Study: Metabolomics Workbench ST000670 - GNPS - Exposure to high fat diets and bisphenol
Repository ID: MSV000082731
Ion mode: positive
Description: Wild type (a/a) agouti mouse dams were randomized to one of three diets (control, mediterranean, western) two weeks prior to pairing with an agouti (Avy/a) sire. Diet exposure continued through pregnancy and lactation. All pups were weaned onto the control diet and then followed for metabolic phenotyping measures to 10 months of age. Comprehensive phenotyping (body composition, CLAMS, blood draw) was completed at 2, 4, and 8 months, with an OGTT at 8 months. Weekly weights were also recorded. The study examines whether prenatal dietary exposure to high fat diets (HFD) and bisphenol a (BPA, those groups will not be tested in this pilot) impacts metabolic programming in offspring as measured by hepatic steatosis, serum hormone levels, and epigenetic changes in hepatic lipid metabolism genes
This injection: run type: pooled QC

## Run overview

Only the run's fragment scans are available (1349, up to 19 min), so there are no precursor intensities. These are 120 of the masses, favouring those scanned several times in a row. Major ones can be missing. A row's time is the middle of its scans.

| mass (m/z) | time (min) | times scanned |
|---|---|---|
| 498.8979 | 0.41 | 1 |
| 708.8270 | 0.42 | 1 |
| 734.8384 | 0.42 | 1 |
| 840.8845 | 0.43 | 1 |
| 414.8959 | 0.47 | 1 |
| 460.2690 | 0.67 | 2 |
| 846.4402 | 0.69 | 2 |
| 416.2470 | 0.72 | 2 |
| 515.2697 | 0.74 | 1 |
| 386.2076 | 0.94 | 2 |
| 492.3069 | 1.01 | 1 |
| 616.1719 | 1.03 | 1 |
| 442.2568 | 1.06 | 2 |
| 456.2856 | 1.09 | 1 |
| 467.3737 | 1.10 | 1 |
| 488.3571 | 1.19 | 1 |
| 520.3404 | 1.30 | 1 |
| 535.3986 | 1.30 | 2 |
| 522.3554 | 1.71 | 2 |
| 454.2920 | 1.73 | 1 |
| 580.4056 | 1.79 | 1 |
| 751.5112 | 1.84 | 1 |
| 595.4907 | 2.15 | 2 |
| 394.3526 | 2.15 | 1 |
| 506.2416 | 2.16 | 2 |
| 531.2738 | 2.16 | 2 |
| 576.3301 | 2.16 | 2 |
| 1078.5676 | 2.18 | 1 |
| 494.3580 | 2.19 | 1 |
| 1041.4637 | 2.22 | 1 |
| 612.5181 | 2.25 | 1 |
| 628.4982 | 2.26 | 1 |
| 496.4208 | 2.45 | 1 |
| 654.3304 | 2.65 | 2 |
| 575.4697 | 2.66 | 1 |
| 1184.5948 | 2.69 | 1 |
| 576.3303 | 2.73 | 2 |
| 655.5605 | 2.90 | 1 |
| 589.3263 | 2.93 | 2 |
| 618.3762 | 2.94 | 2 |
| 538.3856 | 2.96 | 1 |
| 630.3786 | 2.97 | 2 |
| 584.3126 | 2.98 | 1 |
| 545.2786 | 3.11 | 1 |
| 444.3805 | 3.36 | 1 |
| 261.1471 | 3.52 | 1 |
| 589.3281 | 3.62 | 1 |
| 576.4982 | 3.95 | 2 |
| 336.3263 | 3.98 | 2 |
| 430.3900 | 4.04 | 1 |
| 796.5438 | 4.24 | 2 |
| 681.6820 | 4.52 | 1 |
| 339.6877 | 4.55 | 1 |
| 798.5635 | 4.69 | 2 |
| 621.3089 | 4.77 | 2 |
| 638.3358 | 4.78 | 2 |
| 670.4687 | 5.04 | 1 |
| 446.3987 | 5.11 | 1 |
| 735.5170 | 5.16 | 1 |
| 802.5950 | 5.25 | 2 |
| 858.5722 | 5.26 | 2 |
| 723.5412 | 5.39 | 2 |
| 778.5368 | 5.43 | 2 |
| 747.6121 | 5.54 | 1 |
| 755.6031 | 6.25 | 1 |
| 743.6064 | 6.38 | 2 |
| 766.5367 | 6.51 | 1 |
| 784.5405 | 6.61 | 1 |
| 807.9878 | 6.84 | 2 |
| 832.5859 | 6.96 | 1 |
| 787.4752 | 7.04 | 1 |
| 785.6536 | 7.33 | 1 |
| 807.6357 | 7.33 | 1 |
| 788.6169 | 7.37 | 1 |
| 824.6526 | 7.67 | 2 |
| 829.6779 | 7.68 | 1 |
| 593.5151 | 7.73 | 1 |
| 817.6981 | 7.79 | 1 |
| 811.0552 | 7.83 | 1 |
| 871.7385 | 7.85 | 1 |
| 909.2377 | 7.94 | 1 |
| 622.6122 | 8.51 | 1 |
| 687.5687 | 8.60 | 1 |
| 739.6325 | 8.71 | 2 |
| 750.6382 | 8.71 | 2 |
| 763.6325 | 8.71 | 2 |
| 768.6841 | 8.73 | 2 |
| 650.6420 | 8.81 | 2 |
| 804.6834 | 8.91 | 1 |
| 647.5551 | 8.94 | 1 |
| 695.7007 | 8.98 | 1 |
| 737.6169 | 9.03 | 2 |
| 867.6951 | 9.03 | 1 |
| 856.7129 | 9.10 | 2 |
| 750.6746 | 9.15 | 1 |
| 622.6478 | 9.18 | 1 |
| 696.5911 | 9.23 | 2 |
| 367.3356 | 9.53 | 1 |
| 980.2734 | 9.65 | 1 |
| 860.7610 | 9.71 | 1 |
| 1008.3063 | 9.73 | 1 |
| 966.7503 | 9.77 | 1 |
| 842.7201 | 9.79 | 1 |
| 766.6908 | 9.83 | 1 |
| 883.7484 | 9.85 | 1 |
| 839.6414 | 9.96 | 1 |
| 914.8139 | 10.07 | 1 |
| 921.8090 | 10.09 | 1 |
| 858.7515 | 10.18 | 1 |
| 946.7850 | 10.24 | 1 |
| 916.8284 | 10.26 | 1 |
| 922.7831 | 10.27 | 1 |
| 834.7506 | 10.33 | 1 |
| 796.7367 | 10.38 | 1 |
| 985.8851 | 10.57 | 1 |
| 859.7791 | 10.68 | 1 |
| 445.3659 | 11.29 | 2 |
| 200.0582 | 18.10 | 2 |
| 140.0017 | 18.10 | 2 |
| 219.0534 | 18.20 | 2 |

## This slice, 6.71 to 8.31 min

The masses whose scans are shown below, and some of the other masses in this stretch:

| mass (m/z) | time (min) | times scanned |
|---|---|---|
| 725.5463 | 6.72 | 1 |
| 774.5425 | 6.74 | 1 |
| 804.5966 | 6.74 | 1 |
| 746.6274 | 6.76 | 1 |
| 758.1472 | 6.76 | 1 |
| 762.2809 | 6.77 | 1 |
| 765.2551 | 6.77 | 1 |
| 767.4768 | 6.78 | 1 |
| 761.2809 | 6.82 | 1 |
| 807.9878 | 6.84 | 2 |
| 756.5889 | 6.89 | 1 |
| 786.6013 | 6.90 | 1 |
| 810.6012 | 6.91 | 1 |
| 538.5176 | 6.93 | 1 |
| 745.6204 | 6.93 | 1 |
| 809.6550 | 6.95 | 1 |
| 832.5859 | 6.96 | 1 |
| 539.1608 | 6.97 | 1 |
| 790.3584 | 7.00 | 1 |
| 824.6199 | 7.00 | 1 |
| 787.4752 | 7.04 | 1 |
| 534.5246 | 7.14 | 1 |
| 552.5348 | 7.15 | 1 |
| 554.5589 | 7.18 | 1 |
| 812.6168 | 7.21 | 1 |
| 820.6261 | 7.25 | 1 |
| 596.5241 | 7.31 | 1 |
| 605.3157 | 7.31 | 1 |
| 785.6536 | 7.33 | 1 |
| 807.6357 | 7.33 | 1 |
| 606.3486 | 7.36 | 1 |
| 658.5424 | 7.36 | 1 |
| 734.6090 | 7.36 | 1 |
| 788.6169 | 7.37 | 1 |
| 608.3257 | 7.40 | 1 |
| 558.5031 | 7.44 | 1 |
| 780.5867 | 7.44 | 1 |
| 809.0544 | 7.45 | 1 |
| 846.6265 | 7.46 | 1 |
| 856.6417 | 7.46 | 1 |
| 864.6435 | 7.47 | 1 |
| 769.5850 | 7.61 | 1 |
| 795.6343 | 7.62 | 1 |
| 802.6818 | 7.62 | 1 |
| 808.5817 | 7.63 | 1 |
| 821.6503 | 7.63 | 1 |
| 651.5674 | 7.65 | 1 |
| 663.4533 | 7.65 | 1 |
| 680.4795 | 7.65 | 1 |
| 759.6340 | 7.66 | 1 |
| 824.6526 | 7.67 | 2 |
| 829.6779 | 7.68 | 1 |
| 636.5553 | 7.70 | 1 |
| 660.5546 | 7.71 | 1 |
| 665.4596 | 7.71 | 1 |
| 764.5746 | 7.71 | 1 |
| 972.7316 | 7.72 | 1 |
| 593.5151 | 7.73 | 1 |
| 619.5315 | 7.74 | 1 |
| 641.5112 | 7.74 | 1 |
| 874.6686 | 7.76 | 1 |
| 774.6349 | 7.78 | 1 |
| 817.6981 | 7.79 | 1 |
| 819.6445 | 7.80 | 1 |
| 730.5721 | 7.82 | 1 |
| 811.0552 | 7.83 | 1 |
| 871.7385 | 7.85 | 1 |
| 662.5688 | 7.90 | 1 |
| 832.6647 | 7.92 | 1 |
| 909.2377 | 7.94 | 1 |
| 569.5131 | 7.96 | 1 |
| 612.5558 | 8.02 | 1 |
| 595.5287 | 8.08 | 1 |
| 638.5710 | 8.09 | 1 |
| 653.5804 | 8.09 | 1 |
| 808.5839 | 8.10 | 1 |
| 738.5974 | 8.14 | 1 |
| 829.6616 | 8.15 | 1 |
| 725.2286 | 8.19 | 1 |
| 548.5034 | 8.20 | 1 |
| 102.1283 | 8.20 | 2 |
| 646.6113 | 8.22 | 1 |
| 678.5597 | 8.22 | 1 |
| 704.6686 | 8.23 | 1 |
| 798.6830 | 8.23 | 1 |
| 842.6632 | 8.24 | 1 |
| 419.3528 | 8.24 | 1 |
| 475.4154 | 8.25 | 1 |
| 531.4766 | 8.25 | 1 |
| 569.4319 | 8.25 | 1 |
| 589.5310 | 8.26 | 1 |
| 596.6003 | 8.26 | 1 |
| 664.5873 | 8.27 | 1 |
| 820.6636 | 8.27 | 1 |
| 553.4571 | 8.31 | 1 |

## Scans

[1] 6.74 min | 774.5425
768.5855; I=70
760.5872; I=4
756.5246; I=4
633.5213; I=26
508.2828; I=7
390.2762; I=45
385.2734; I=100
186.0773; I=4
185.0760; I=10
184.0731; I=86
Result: Ion formula C45H77NO7P+; adduct and structure open. (p = 0.99).
Assigned peaks:
  508.2828 C27H43NO6P+
  390.2762 C20H41NO4P+
  184.0731 C5H15NO4P+

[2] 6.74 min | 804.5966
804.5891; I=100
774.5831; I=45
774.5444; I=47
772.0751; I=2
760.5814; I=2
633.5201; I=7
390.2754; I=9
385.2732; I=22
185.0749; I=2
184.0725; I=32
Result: Best ion formula, uncertain: C47H83NO7P+. (p = 0.79).
Assigned peaks:
  804.5891 precursor
  774.5831 C46H81NO6P+ (CH2O lost)
  774.5444 C45H77NO7P+ (C2H6 lost)
  390.2754 C20H41NO4P+
  184.0725 C5H15NO4P+

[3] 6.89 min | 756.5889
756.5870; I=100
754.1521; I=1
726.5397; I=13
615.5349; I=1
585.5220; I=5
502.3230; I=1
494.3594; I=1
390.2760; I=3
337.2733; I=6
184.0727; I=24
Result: Best ion formula, uncertain: C43H83NO7P+. (p = 0.85).
Assigned peaks:
  756.5870 precursor
  726.5397 C41H77NO7P+ (C2H6 lost)
  615.5349 C40H71O4+
  585.5220 C39H69O3+
  390.2760 C20H41NO4P+
  337.2733 C21H37O3+
  184.0727 C5H15NO4P+

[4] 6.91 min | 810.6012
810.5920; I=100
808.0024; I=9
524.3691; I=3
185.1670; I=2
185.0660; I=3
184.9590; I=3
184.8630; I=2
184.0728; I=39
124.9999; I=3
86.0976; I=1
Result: Level 3: PC 38:4 | C46H84NO8P | [M+H]+. Sum composition; the individual chains are not resolved.
Assigned peaks:
  810.5920 precursor
  524.3691 C26H55NO7P+
  184.0728 C5H15NO4P+
  124.9999 C2H6O4P+

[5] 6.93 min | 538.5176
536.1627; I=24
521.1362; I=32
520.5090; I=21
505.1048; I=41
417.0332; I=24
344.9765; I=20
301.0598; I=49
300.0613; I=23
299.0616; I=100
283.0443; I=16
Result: Ion formula C34H68NO3+; adduct and structure open. Some main peaks are unassigned, so the spectrum may be mixed.

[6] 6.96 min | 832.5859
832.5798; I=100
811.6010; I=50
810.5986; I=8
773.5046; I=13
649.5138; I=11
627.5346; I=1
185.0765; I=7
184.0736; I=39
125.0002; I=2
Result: Appears at about the same time as scan 4, and together they fit one molecule, C46H84NO8P, as [M+H]+ there and [M+Na]+ here. From this scan alone: Best ion formula, uncertain: C48H83NO8P+. A better scan would help confirm this.

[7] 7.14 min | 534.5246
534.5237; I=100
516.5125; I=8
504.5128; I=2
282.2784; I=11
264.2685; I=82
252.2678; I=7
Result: Ion formula C35H68NO2+; adduct and structure open. (p = 1.00). Likely class: Sphingolipids.
Assigned peaks:
  534.5237 precursor
  516.5125 C35H66NO+ (H2O lost)
  282.2784 C18H36NO+
  264.2685 C18H34N+
  252.2678 C17H34N+

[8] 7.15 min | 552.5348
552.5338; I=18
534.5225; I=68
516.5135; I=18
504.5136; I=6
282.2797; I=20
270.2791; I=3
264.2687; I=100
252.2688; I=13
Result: Level 3: Cer 18:1;O2/17:0 | C35H69NO3 | [M+H]+. Double-bond positions are not determined.
Assigned peaks:
  552.5338 precursor
  534.5225 C35H68NO2+ (H2O lost)
  516.5135 C35H66NO+ (2 H2O lost)
  504.5136 C34H66NO+ (CH4O2 lost)
  282.2797 C18H36NO+
  264.2687 C18H34N+
  252.2688 C17H34N+

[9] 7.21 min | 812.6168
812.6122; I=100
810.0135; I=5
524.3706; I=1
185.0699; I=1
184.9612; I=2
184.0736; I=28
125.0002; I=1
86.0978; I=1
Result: [M+H]+ of PC 38:3, C46H86NO8P (rule-based lipid annotation).
Assigned peaks:
  812.6122 precursor
  524.3706 C26H55NO7P+
  184.0736 C5H15NO4P+
  125.0002 C2H6O4P+

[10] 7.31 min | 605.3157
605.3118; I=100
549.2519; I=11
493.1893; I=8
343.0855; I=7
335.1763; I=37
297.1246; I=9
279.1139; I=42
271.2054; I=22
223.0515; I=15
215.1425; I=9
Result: C33H50O6P2, [M+H]+: Bis (2,4-di-tert-butylphenyl) pentaerythritol diphosphite or an isomer (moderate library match). c1cc(OP2OCC3(COP(Oc4ccc(C(C)(C)C)cc4C(C)(C)C)OC3)CO2)c(C(C)(C)C)cc1C(C)(C)C.
Assigned peaks:
  605.3118 precursor
  271.2054 C19H27O+
  223.0515 C11H12O3P+
  215.1425 C15H19O+

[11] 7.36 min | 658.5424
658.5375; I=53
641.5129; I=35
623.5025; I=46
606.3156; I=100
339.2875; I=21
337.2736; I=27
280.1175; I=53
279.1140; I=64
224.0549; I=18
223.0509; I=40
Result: Best ion formula, uncertain: C41H72NO5+. A better scan would help confirm this. (p = 0.84).
Assigned peaks:
  658.5375 precursor
  641.5129 C41H69O5+ (NH3 lost)
  623.5025 C41H67O4+ (H2O + NH3 lost)
  339.2875 C21H39O3+
  337.2736 C21H37O3+
  280.1175 C14H18NO5+

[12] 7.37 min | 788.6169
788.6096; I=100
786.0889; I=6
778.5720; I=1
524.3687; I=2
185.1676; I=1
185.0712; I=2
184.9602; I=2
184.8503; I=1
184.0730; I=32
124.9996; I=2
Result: [M+H]+ of PC 36:1, C44H86NO8P (rule-based lipid annotation). Sum composition; the individual chains are not resolved.
Assigned peaks:
  788.6096 precursor
  524.3687 C26H55NO7P+
  184.0730 C5H15NO4P+
  124.9996 C2H6O4P+

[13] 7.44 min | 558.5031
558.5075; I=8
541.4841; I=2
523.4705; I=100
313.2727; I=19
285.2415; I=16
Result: Best ion formula, uncertain: C33H68NO5+.
Assigned peaks:
  558.5075 precursor
  523.4705 C33H63O4+ (H2O + NH3 lost)
  313.2727 C19H37O3+
  285.2415 C17H33O3+

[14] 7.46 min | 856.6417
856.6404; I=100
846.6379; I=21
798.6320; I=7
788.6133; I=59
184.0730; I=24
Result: A weak lead: PC 40:3;O, C48H90NO9P, [M+H]+. (p = 0.59).
Assigned peaks:
  856.6404 precursor
  788.6133 C44H87NO8P+ (C4H4O lost)
  184.0730 C5H15NO4P+

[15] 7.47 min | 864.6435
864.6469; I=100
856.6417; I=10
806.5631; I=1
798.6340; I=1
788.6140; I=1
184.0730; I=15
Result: PC 42:5, C50H90NO8P, [M+H]+; phosphatidylcholine by its class-specific fragments.
Assigned peaks:
  864.6469 precursor
  798.6340 C46H89NO7P+ (C4H2O lost)
  788.6140 C44H87NO8P+ (C6H4 lost)
  184.0730 C5H15NO4P+

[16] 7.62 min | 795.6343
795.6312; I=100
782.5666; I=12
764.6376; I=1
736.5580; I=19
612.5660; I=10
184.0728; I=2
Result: Probably SM 39:1;O2, C44H89N2O6P, as [M+Na]+. (p = 0.78).
Assigned peaks:
  795.6312 precursor
  736.5580 C41H80NNaO6P+ (C3H9N lost)

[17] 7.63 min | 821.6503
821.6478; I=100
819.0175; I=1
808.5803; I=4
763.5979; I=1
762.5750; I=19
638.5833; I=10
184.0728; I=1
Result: Likely formula C46H91N2O6P ([M+Na]+, ion C46H91N2NaO6P+). (p = 0.98). Likely class: Sphingolipids.
Assigned peaks:
  821.6478 precursor
  762.5750 C43H82NNaO6P+ (C3H9N lost)

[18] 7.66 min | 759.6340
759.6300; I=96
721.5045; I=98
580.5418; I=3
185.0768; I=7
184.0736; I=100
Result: Fragments are those of a sphingomyelin. Mass fits SM 38:1;O2, C43H87N2O6P, as [M+H]+. Sum composition; the individual chains are not resolved.
Assigned peaks:
  759.6300 precursor
  184.0736 C5H15NO4P+

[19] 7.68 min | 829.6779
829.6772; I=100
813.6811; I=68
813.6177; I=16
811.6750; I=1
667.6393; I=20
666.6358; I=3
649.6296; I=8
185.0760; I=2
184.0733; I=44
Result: Best ion formula, uncertain: C47H94N2O7P+.

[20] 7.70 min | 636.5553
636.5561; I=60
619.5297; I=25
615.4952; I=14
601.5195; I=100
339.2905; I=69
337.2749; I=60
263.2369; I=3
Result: [M+NH4]+ of DG 18:1_18:2, C39H70O5 (rule-based lipid annotation). Chain lengths come from the fragments; sn-positions and double-bond positions are open.
Assigned peaks:
  636.5561 precursor
  619.5297 C39H71O5+ (NH3 lost)
  601.5195 C39H69O4+ (H2O + NH3 lost)
  339.2905 C21H39O3+
  337.2749 C21H37O3+

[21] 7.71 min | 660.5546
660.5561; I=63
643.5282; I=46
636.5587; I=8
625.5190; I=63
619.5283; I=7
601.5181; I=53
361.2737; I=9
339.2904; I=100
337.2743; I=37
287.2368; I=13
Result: diacylglycerol; DG 38:5; C41H70O5; [M+NH4]+. Sum composition; the individual chains are not resolved.
Assigned peaks:
  660.5561 precursor
  643.5282 C41H71O5+ (NH3 lost)
  625.5190 C41H69O4+ (H2O + NH3 lost)
  619.5283 C39H71O5+ (C2H3N lost)
  601.5181 C39H69O4+ (C2H5NO lost)
  361.2737 C23H37O3+
  339.2904 C21H39O3+
  337.2743 C21H37O3+
  287.2368 C20H31O+

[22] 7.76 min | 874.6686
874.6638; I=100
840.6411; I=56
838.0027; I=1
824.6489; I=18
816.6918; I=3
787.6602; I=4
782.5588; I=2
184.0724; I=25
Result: A weak lead: PC O-44:7, C52H92NO7P, [M+H]+. (p = 0.59).
Assigned peaks:
  874.6638 precursor
  840.6411 C52H89O6P+•
  824.6489 C48H91NO7P+ (C4H2 lost)
  184.0724 C5H15NO4P+

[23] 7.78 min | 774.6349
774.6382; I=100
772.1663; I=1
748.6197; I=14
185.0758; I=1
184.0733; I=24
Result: Likely formula C44H88NO7P ([M+H]+, ion C44H89NO7P+). (p = 0.90).
Assigned peaks:
  774.6382 precursor
  748.6197 C42H87NO7P+ (C2H2 lost)
  184.0733 C5H15NO4P+

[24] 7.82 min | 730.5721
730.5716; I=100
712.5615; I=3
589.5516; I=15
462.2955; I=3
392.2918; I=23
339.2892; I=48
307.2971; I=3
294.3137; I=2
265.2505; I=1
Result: Ion formula C41H81NO7P+; adduct and structure open. (p = 1.00).
Assigned peaks:
  730.5716 precursor
  712.5615 C41H79NO6P+ (H2O lost)
  462.2955 C23H45NO6P+
  392.2918 C20H43NO4P+
  339.2892 C21H39O3+

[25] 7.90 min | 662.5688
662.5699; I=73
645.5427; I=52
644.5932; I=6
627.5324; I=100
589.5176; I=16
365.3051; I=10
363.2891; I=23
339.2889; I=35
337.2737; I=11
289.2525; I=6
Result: Level 3: DG 38:4 | C41H72O5 | [M+NH4]+.
Assigned peaks:
  662.5699 precursor
  645.5427 C41H73O5+ (NH3 lost)
  627.5324 C41H71O4+ (H2O + NH3 lost)
  589.5176 C38H69O4+ (C3H7NO lost)
  365.3051 C23H41O3+
  363.2891 C23H39O3+
  339.2889 C21H39O3+
  337.2737 C21H37O3+
  289.2525 C20H33O+

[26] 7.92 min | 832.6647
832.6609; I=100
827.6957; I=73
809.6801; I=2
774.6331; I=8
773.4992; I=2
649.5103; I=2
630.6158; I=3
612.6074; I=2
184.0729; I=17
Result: Ion formula C48H91NNaO8+; adduct and structure open. Another ion of the same compound would help confirm this.

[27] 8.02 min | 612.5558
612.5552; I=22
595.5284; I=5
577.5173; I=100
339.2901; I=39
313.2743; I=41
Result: Fragments are those of a diacylglycerol. Mass fits DG 16:0_18:1, C37H70O5, as [M+NH4]+. Double-bond positions are not determined.
Assigned peaks:
  612.5552 precursor
  595.5284 C37H71O5+ (NH3 lost)
  577.5173 C37H69O4+ (H2O + NH3 lost)
  339.2901 C21H39O3+
  313.2743 C19H37O3+

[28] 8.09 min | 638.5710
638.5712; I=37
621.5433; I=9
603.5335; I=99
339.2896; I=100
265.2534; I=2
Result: Level 3: DG 18:1_18:1 | C39H72O5 | [M+NH4]+. Chain lengths come from the fragments; sn-positions and double-bond positions are open.
Assigned peaks:
  638.5712 precursor
  621.5433 C39H73O5+ (NH3 lost)
  603.5335 C39H71O4+ (H2O + NH3 lost)
  339.2896 C21H39O3+

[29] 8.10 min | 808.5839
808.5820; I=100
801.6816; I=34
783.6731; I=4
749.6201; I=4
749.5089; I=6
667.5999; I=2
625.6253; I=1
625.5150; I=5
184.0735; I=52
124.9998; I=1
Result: Ion formula C44H84NNaO8P+; adduct and structure open. (p = 0.98).
Assigned peaks:
  808.5820 precursor
  749.5089 C41H75NaO8P+ (C3H9N lost)

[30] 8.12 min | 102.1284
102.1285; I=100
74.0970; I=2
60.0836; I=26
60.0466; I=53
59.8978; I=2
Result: Best ion formula, uncertain: C6H16N+.

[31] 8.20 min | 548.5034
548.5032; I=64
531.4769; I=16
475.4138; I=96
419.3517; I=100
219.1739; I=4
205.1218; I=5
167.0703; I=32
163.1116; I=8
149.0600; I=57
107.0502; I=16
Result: Ion formula C35H66NO3+; adduct and structure open. (p = 1.00). Likely class: Fatty Acyls.
Assigned peaks:
  548.5032 precursor
  531.4769 C35H63O3+ (NH3 lost)
  475.4138 C31H55O3+ (C4H11N lost)
  419.3517 C27H47O3+
  219.1739 C15H23O+
  205.1218 C13H17O2+
  167.0703 C9H11O3+
  163.1116 C11H15O+
  149.0600 C9H9O2+
  107.0502 C7H7O+

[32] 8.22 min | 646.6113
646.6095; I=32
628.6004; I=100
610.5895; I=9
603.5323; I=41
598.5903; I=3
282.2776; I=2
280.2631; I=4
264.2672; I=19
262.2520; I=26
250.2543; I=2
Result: Likely formula C42H79NO3 ([M+H]+, ion C42H80NO3+). (p = 0.98). Likely class: Sphingolipids.
Assigned peaks:
  646.6095 precursor
  628.6004 C42H78NO2+ (H2O lost)
  610.5895 C42H76NO+ (2 H2O lost)
  264.2672 C18H34N+
  262.2520 C18H32N+

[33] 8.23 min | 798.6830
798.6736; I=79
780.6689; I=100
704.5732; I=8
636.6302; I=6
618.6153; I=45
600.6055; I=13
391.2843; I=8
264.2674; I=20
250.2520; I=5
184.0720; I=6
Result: Formula C47H91NO8 ([M+H]+), rings plus double bonds: 3. No structure assigned.
Assigned peaks:
  798.6736 precursor
  780.6689 C47H90NO7+ (H2O lost)
  636.6302 C41H82NO3+
  618.6153 C41H80NO2+
  600.6055 C41H78NO+
  391.2843 C24H39O4+
  264.2674 C18H34N+
  250.2520 C17H32N+

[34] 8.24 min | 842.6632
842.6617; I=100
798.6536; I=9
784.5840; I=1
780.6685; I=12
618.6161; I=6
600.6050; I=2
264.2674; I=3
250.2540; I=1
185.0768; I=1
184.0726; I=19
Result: Lipid: PC 40:2 (C48H92NO8P, [M+H]+).
Assigned peaks:
  842.6617 precursor
  784.5840 C44H83NO8P+ (C4H10 lost)
  618.6161 C41H80NO2+
  600.6050 C41H78NO+
  264.2674 C18H34N+
  184.0726 C5H15NO4P+

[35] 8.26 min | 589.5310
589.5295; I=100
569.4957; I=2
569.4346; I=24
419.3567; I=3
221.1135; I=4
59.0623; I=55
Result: Best ion formula, uncertain: C37H69N2O3+. Another ion of the same compound would help confirm this.

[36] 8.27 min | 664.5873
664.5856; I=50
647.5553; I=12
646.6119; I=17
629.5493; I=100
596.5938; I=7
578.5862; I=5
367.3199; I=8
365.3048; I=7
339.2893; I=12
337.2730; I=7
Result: Ion formula C41H78NO5+; adduct and structure open. (p = 1.00). Likely class: Glycerolipids.
Assigned peaks:
  664.5856 precursor
  629.5493 C41H73O4+ (H2O + NH3 lost)
  578.5862 C38H76NO2+ (C3H2O3 lost)
  367.3199 C23H43O3+
  365.3048 C23H41O3+
  339.2893 C21H39O3+
  337.2730 C21H37O3+

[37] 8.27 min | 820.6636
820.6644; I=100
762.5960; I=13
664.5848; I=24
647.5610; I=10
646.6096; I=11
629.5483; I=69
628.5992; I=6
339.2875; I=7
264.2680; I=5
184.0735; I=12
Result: Appears at about the same time as scan 33, and together they fit one molecule, C47H91NO8, as [M+H]+ there and [M+Na]+ here. So this ion is probably C47H91NNaO8+.
Assigned peaks:
  820.6644 precursor
  629.5483 C39H74NaO4+

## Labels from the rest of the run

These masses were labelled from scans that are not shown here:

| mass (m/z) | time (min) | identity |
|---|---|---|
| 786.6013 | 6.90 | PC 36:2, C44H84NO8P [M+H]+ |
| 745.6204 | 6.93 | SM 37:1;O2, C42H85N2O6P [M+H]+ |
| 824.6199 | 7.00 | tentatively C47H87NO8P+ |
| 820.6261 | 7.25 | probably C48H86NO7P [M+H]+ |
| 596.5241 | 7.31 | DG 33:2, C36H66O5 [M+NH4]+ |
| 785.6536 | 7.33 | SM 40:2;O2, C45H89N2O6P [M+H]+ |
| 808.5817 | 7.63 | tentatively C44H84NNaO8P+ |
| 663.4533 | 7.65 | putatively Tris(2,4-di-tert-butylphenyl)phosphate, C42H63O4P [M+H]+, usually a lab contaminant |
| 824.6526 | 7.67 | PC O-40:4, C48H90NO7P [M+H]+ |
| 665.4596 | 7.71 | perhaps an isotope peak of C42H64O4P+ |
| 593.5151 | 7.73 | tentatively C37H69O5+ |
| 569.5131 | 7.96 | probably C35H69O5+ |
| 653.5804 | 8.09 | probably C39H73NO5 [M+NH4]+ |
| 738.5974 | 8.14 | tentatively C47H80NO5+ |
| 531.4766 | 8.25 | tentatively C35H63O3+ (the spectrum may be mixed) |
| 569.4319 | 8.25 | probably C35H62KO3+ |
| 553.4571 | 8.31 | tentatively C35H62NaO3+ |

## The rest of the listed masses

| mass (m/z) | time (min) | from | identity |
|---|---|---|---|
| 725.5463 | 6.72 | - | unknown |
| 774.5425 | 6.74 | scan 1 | C45H77NO7P+ |
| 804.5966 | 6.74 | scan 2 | tentatively C47H83NO7P+ |
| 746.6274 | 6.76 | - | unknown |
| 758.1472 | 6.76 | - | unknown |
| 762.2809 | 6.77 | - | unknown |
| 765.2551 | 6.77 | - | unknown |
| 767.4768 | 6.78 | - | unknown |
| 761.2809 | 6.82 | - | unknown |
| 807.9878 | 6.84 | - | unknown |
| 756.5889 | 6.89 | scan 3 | tentatively C43H83NO7P+ |
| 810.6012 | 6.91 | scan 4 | PC 38:4, C46H84NO8P [M+H]+ |
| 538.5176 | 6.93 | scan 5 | probably C34H68NO3+ (the spectrum may be mixed) |
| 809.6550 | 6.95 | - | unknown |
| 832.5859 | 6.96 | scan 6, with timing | tentatively C48H83NO8P+, though it may just be [M+Na]+ of the molecule that gives 810.6012 (PC 38:4) |
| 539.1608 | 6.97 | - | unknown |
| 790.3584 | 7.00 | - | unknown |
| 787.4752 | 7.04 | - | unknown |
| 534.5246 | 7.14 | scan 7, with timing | probably [M+H-H2O]+ of the molecule that gives 552.5348 (Cer 18:1;O2/17:0) |
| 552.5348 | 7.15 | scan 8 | Cer 18:1;O2/17:0, C35H69NO3 [M+H]+ |
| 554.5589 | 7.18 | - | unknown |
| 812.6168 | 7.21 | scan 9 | PC 38:3, C46H86NO8P [M+H]+ |
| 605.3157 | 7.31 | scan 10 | tentatively Bis (2,4-di-tert-butylphenyl) pentaerythritol diphosphite or an isomer, C33H50O6P2 [M+H]+, usually a lab contaminant |
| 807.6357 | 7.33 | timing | probably [M+Na]+ of the molecule that gives 785.6536 (SM 40:2;O2) |
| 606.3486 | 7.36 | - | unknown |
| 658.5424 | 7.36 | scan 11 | tentatively C41H72NO5+ |
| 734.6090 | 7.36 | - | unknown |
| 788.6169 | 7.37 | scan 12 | PC 36:1, C44H86NO8P [M+H]+ |
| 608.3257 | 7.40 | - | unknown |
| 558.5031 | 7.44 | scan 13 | tentatively C33H68NO5+ |
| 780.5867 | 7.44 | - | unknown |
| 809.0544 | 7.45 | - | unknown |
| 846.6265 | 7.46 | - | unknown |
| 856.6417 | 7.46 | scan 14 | tentatively PC 40:3;O, C48H90NO9P [M+H]+ |
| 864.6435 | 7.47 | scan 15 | PC 42:5, C50H90NO8P [M+H]+ |
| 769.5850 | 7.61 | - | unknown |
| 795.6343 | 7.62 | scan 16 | likely SM 39:1;O2, C44H89N2O6P [M+Na]+ |
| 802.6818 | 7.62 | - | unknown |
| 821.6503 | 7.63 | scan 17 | probably C46H91N2O6P [M+Na]+ |
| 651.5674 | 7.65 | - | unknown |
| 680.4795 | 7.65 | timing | probably [M+NH4]+ of the molecule that gives 663.4533 (putatively Tris(2,4-di-tert-butylphenyl)phosphate), usually a lab contaminant |
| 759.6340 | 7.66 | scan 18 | SM 38:1;O2, C43H87N2O6P [M+H]+ |
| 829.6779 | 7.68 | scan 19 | tentatively C47H94N2O7P+ |
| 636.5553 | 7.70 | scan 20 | DG 18:1_18:2, C39H70O5 [M+NH4]+ |
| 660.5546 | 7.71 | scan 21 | DG 38:5, C41H70O5 [M+NH4]+ |
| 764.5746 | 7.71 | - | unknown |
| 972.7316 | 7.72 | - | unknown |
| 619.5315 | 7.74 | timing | probably [M+H]+ of the molecule that gives 636.5553 (DG 18:1_18:2) |
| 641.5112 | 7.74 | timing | probably [M+Na]+ of the molecule that gives 636.5553 (DG 18:1_18:2) |
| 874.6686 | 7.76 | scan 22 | tentatively PC O-44:7, C52H92NO7P [M+H]+ |
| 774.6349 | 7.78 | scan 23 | probably C44H88NO7P [M+H]+ |
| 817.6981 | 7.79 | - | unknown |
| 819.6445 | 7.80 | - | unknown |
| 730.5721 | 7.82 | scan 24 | C41H81NO7P+ |
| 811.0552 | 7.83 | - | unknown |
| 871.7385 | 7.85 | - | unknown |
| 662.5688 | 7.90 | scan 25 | DG 38:4, C41H72O5 [M+NH4]+ |
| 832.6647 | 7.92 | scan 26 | probably C48H91NNaO8+ |
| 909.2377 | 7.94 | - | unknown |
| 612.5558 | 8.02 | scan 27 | DG 16:0_18:1, C37H70O5 [M+NH4]+ |
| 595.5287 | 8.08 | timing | probably [M+H]+ of the molecule that gives 612.5558 (DG 16:0_18:1) |
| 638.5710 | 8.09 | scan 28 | DG 18:1_18:1, C39H72O5 [M+NH4]+ |
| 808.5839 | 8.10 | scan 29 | C44H84NNaO8P+ |
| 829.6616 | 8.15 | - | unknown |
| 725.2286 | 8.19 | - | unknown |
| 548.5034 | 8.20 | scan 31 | C35H66NO3+ |
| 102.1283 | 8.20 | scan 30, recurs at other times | tentatively C6H16N+ (perhaps background, or a peak's tail) |
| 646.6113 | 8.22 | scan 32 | probably C42H79NO3 [M+H]+ |
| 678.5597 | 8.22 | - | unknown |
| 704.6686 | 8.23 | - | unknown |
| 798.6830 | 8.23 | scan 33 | probably C47H91NO8 [M+H]+ |
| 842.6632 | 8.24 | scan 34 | PC 40:2, C48H92NO8P [M+H]+ |
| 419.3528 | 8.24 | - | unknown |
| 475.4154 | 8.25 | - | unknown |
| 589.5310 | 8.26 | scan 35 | tentatively C37H69N2O3+ |
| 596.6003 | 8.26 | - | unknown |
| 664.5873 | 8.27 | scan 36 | C41H78NO5+ |
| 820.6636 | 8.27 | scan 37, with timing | probably [M+Na]+ of the molecule that gives 798.6830 (C47H91NO8) |

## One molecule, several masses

- At 7.15 min, 2 masses probably come from one molecule, Cer 18:1;O2/17:0 (C35H69NO3): 552.5348 [M+H]+ and 534.5246 [M+H-H2O]+.
- At 7.33 min, 2 masses probably come from one molecule, SM 40:2;O2 (C45H89N2O6P): 785.6536 [M+H]+ and 807.6357 [M+Na]+.
- At 7.65 min, 2 masses probably come from one molecule, putatively Tris(2,4-di-tert-butylphenyl)phosphate (C42H63O4P), usually a lab contaminant: 663.4533 [M+H]+ and 680.4795 [M+NH4]+.
- At 7.70 min, 3 masses probably come from one molecule, DG 18:1_18:2 (C39H70O5): 636.5553 [M+NH4]+, 619.5315 [M+H]+ and 641.5112 [M+Na]+.
- At 8.02 min, 2 masses probably come from one molecule, DG 16:0_18:1 (C37H70O5): 612.5558 [M+NH4]+ and 595.5287 [M+H]+.
- At 8.23 min, 2 masses probably come from one molecule, C47H91NO8: 798.6830 [M+H]+ and 820.6636 [M+Na]+.